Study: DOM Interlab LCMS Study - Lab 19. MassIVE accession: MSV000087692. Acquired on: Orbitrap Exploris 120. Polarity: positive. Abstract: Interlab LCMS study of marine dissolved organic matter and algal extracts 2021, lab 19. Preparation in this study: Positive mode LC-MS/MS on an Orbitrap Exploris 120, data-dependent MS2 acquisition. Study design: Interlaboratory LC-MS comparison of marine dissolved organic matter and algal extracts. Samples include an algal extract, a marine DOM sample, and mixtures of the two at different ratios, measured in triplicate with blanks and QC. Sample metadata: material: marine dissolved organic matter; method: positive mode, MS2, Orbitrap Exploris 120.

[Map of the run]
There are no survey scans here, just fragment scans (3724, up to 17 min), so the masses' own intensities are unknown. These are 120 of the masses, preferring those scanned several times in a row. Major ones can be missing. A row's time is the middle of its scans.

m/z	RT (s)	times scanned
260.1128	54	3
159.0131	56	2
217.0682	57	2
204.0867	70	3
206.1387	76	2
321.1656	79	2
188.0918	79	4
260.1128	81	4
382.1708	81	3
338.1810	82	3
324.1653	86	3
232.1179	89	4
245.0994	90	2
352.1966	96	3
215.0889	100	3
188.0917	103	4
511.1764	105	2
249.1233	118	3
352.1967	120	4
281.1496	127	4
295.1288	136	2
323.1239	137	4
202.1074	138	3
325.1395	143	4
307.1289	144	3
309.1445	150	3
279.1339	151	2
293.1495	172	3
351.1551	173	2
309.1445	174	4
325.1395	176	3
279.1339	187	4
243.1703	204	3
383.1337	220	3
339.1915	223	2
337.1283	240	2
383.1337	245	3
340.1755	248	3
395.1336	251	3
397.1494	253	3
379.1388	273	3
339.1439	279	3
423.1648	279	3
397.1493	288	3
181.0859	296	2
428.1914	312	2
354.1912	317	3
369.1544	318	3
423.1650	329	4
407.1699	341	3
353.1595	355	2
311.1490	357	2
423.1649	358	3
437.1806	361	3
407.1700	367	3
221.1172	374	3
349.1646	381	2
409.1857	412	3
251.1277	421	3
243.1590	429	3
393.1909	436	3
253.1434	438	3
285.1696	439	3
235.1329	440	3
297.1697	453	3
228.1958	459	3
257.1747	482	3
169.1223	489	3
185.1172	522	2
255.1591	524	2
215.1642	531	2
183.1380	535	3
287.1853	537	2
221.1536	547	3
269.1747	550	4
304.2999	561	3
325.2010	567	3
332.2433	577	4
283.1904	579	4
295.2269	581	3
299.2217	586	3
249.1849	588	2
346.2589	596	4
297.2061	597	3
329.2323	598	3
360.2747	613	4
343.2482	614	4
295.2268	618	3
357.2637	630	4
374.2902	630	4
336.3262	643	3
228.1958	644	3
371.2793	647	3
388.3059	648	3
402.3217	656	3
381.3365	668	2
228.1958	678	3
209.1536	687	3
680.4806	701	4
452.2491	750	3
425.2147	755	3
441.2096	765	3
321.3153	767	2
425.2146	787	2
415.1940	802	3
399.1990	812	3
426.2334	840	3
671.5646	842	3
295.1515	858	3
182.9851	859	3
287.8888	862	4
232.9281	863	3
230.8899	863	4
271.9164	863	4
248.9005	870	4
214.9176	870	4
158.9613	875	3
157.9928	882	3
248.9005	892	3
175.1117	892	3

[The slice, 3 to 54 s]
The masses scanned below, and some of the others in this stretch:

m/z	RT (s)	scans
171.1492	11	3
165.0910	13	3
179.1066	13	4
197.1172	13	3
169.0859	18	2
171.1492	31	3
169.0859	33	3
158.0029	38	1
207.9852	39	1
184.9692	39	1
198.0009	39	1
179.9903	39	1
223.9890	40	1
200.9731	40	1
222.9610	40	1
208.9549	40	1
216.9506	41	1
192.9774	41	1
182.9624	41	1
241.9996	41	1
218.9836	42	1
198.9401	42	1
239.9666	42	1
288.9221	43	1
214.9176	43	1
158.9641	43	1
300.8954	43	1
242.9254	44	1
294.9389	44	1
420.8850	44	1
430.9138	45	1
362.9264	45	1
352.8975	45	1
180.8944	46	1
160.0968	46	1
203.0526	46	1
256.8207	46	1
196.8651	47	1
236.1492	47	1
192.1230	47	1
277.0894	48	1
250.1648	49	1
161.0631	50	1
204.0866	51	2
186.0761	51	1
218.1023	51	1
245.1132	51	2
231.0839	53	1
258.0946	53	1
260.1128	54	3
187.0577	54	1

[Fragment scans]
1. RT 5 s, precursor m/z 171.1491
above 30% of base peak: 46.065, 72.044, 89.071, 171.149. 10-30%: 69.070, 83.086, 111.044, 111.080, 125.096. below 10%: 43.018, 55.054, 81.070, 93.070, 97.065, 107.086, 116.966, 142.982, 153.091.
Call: C9H19N2O+; most likely C9H18N2O as [M+H]+. No structure assigned.
Annotated peaks:
  171.149 C9H19N2O+ (precursor)
  125.096 C8H13O+
  111.080 C7H11O+
  107.086 C8H11+
  97.065 C6H9O+
  93.070 C7H9+
  89.071 C3H9N2O+
  83.086 C6H11+
  81.070 C6H9+
  72.044 C3H6NO+
  69.070 C5H9+
  55.054 C4H7+
  46.065 C2H8N+
  43.018 C2H3O+
Structure candidates for C9H18N2O [M+H]+, most likely first:
  3-Cyclohexyl-1,1-dimethylurea, CN(C)C(=O)NC1CCCCC1 (0.36)
  something else (0.64)

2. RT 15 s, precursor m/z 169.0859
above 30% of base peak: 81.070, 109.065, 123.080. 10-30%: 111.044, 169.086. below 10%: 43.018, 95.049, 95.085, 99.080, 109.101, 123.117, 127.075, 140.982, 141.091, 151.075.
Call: C9H13O3+; most likely C9H12O3 as [M+H]+. No structure assigned.
Annotated peaks:
  169.086 C9H13O3+ (precursor)
  151.075 C9H11O2+
  141.091 C8H13O2+
  127.075 C7H11O2+
  111.044 C6H7O2+
  109.065 C7H9O+
  95.085 C7H11+
  81.070 C6H9+
  43.018 C2H3O+
Structure candidates for C9H12O3 [M+H]+, most likely first:
  3-methyl-2-(3-oxobutyl)-2H-furan-5-one, CC(=O)CCC1OC(=O)C=C1C (0.27)
  3,5-dimethyl-5-(2-oxopropyl)furan-2-one, CC(=O)CC1(C)C=C(C)C(=O)O1 (0.14)
  CC(=O)CCC1=C(C)COC1=O (in silico) (0.05)
  something else (0.54)

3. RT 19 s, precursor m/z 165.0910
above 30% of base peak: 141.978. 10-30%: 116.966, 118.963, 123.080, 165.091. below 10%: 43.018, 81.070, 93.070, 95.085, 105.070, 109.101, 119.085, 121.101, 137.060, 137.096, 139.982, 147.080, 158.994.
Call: The ion is C10H13O2+. Much of the strong signal is not assigned to this ion.

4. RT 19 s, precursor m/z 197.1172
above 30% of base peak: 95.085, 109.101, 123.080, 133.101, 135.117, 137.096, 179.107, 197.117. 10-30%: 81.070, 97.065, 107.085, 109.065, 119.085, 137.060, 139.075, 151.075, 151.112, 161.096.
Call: C11H17O3+; most likely C11H16O3 as [M+H]+. No structure assigned.
Annotated peaks:
  197.117 C11H17O3+ (precursor)
  179.107 C11H15O2+
  161.096 C11H13O+
  151.112 C10H15O+
  151.075 C9H11O2+
  139.075 C8H11O2+
  137.060 C8H9O2+
  135.117 C10H15+
  133.101 C10H13+
  119.085 C9H11+
  109.101 C8H13+
  109.065 C7H9O+
  107.085 C8H11+
  97.065 C6H9O+
  95.085 C7H11+
  81.070 C6H9+
Structure candidates for C11H16O3 [M+H]+, most likely first:
  Loliolide, CC1(C)CC(O)CC2(C)OC(=O)C=C12 (0.29)
  something else (0.71)

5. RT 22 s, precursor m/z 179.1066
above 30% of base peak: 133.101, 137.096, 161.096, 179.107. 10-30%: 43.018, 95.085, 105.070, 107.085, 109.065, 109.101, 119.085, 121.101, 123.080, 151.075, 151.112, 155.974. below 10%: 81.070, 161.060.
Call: The ion is C11H15O2+.
Annotated peaks:
  179.107 C11H15O2+ (precursor)
  161.096 C11H13O+
  151.112 C10H15O+
  151.075 C9H11O2+
  133.101 C10H13+
  119.085 C9H11+
  109.101 C8H13+
  109.065 C7H9O+
  107.085 C8H11+
  105.070 C8H9+
  95.085 C7H11+
  81.070 C6H9+
  43.018 C2H3O+

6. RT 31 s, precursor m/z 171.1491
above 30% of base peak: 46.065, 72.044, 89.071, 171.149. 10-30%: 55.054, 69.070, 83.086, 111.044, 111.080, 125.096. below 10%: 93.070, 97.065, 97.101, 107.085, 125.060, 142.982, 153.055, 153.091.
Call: C9H19N2O+; most likely C9H18N2O as [M+H]+. No structure assigned.
Annotated peaks:
  171.149 C9H19N2O+ (precursor)
  125.096 C8H13O+
  111.080 C7H11O+
  107.085 C8H11+
  97.101 C7H13+
  97.065 C6H9O+
  93.070 C7H9+
  89.071 C3H9N2O+
  83.086 C6H11+
  72.044 C3H6NO+
  69.070 C5H9+
  55.054 C4H7+
  46.065 C2H8N+
Structure candidates for C9H18N2O [M+H]+, most likely first:
  3-Cyclohexyl-1,1-dimethylurea, CN(C)C(=O)NC1CCCCC1 (0.36)
  something else (0.64)

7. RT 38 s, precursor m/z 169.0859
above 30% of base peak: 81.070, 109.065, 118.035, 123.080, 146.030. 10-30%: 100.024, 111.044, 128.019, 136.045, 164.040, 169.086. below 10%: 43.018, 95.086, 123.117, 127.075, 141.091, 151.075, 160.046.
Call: The ion is C9H13O3+. Much of the strong signal is not assigned to this ion.

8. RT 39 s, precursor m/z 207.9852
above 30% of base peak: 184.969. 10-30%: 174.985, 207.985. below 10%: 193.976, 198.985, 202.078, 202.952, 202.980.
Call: Likely inorganic or metal-containing ion.

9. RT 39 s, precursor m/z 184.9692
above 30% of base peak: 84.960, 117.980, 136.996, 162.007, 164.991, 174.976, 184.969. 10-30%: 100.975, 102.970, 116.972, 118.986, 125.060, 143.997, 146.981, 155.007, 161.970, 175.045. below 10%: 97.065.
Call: Unassigned.

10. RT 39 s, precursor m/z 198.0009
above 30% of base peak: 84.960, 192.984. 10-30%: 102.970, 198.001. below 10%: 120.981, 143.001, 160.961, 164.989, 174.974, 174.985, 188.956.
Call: Likely inorganic or metal-containing ion.

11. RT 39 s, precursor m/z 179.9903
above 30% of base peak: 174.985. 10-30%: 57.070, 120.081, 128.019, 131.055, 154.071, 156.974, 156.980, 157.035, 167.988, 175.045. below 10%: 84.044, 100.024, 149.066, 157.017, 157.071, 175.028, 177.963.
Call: Unknown.

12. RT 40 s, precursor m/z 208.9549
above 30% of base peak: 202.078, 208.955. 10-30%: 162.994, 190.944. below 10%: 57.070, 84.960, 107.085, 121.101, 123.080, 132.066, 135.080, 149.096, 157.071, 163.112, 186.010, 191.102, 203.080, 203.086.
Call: Losses from the precursor: H2O to 190.944.

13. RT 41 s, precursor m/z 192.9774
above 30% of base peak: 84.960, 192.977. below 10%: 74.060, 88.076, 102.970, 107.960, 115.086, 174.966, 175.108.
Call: Likely calcium adduct ion: CaC3H4N3O3Na+.

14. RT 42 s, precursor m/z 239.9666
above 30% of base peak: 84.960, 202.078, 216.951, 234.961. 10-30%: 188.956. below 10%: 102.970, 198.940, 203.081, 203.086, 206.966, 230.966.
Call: Likely inorganic or metal-containing ion.

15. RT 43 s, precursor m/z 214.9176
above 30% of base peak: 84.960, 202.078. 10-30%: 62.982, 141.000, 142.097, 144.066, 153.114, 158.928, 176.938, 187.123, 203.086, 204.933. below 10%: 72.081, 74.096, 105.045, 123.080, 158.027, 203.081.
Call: Likely inorganic or metal-containing ion. A better scan would help confirm this.

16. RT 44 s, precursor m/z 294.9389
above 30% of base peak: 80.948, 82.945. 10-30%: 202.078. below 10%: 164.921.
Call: Likely salt cluster ion.

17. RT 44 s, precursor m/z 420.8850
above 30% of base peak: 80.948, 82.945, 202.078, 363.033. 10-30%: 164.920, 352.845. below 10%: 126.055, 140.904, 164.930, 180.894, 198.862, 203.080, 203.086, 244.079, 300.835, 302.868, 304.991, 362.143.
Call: Likely inorganic or metal-containing ion.

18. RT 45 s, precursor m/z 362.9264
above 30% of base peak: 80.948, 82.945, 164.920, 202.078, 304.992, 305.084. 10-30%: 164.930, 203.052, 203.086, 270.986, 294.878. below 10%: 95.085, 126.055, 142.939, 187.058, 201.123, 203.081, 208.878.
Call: Fragments with one fitting formula: 126.055 C6H8NO2+, 95.085 C7H11+.

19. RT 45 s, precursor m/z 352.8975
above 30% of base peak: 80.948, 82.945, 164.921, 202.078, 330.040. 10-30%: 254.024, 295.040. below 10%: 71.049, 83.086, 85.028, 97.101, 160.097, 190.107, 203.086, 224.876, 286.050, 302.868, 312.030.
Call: Fragments with one fitting formula: 97.101 C7H13+, 85.028 C4H5O2+, 83.086 C6H11+, 71.049 C4H7O+.

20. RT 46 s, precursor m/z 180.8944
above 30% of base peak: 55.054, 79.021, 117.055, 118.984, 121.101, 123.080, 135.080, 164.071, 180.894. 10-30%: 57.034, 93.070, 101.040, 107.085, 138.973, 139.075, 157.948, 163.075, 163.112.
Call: Unknown.

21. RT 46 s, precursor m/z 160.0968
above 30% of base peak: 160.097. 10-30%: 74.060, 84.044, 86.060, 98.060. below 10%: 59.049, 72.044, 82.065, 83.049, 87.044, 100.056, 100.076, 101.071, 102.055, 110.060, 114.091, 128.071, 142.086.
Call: The ion is C7H14NO3+.
Annotated peaks:
  160.097 C7H14NO3+ (precursor)
  142.086 C7H12NO2+
  128.071 C6H10NO2+
  114.091 C6H12NO+
  110.060 C6H8NO+
  102.055 C4H8NO2+
  100.076 C5H10NO+
  98.060 C5H8NO+
  87.044 C4H7O2+
  86.060 C4H8NO+
  84.044 C4H6NO+
  83.049 C5H7O+
  82.065 C5H8N+
  74.060 C3H8NO+
  72.044 C3H6NO+
  59.049 C3H7O+

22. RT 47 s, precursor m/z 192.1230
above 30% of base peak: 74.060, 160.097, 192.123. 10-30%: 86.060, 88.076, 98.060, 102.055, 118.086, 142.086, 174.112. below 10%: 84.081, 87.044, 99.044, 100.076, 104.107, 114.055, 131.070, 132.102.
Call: The ion is C8H18NO4+.
Annotated peaks:
  192.123 C8H18NO4+ (precursor)
  174.112 C8H16NO3+
  160.097 C7H14NO3+
  142.086 C7H12NO2+
  132.102 C6H14NO2+
  131.070 C6H11O3+
  118.086 C5H12NO2+
  114.055 C5H8NO2+
  104.107 C5H14NO+
  102.055 C4H8NO2+
  100.076 C5H10NO+
  99.044 C5H7O2+
  98.060 C5H8NO+
  88.076 C4H10NO+
  87.044 C4H7O2+
  86.060 C4H8NO+
  84.081 C5H10N+
  74.060 C3H8NO+

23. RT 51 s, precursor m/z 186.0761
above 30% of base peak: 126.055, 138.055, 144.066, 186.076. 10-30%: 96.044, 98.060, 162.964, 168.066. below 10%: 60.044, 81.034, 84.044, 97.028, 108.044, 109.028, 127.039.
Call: The ion is C8H12NO4+. Likely class: Organooxygen compounds. May be an in-source fragment.
Annotated peaks:
  186.076 C8H12NO4+ (precursor)
  168.066 C8H10NO3+
  144.066 C6H10NO3+
  138.055 C7H8NO2+
  127.039 C6H7O3+
  126.055 C6H8NO2+
  109.028 C6H5O2+
  98.060 C5H8NO+
  97.028 C5H5O2+
  96.044 C5H6NO+
  84.044 C4H6NO+
  60.044 C2H6NO+

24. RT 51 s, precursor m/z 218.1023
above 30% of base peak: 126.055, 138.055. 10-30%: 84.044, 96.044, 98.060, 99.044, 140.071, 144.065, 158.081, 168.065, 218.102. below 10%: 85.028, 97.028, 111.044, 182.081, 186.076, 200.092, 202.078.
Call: The ion is C9H16NO5+. May be an in-source fragment.
Annotated peaks:
  218.102 C9H16NO5+ (precursor)
  200.092 C9H14NO4+
  186.076 C8H12NO4+
  182.081 C9H12NO3+
  168.065 C8H10NO3+
  158.081 C7H12NO3+
  144.065 C6H10NO3+
  140.071 C7H10NO2+
  138.055 C7H8NO2+
  126.055 C6H8NO2+
  111.044 C6H7O2+
  99.044 C5H7O2+
  98.060 C5H8NO+
  97.028 C5H5O2+
  96.044 C5H6NO+
  85.028 C4H5O2+
  84.044 C4H6NO+

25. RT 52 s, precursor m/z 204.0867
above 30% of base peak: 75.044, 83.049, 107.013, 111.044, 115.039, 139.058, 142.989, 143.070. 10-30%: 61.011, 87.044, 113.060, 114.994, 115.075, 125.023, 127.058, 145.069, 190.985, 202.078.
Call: The ion is C8H14NO5+. May be an in-source fragment.
Annotated peaks:
  143.070 C7H11O3+
  125.023 C6H5O3+
  115.075 C6H11O2+
  115.039 C5H7O3+
  113.060 C6H9O2+
  111.044 C6H7O2+
  87.044 C4H7O2+
  83.049 C5H7O+
  75.044 C3H7O2+

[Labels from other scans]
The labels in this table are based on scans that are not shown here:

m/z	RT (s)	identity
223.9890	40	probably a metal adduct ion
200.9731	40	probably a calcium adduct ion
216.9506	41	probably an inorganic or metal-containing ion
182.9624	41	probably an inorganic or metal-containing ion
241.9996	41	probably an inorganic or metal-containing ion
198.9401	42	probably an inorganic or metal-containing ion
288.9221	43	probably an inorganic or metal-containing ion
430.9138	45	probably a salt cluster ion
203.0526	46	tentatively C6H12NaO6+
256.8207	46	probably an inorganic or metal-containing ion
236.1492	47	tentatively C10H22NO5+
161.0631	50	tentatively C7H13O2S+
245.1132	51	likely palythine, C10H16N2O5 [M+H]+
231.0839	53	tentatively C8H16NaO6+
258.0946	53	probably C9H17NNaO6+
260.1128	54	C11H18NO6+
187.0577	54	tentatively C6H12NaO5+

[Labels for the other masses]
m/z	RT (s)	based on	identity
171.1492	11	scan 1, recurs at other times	probably C9H18N2O [M+H]+ (perhaps background, or a peak's tail)
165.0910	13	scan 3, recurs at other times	probably C10H13O2+ (the spectrum may be mixed) (perhaps background, or a peak's tail)
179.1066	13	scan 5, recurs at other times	C11H15O2+ (perhaps background, or a peak's tail)
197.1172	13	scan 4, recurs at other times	probably C11H16O3 [M+H]+ (perhaps background, or a peak's tail)
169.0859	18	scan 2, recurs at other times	probably C9H12O3 [M+H]+ (perhaps background, or a peak's tail)
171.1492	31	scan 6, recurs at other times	probably C9H18N2O [M+H]+ (perhaps background, or a peak's tail)
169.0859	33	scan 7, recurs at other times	probably C9H13O3+ (the spectrum may be mixed) (perhaps background, or a peak's tail)
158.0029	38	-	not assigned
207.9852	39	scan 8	probably an inorganic or metal-containing ion
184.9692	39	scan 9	not assigned
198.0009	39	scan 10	probably an inorganic or metal-containing ion
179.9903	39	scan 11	not assigned
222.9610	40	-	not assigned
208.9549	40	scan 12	not assigned
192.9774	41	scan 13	probably a calcium adduct ion
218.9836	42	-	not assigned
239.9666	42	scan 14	probably an inorganic or metal-containing ion
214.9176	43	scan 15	probably an inorganic or metal-containing ion
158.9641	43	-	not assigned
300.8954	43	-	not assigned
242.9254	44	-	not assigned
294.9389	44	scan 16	probably a salt cluster ion
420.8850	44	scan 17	probably an inorganic or metal-containing ion
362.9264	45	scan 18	not assigned
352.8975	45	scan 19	not assigned
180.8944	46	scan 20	not assigned
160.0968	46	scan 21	C7H14NO3+
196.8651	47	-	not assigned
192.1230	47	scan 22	C8H18NO4+
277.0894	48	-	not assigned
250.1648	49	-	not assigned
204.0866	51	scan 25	C8H14NO5+
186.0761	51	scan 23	C8H12NO4+
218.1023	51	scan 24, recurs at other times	C9H16NO5+ (perhaps background, or a peak's tail)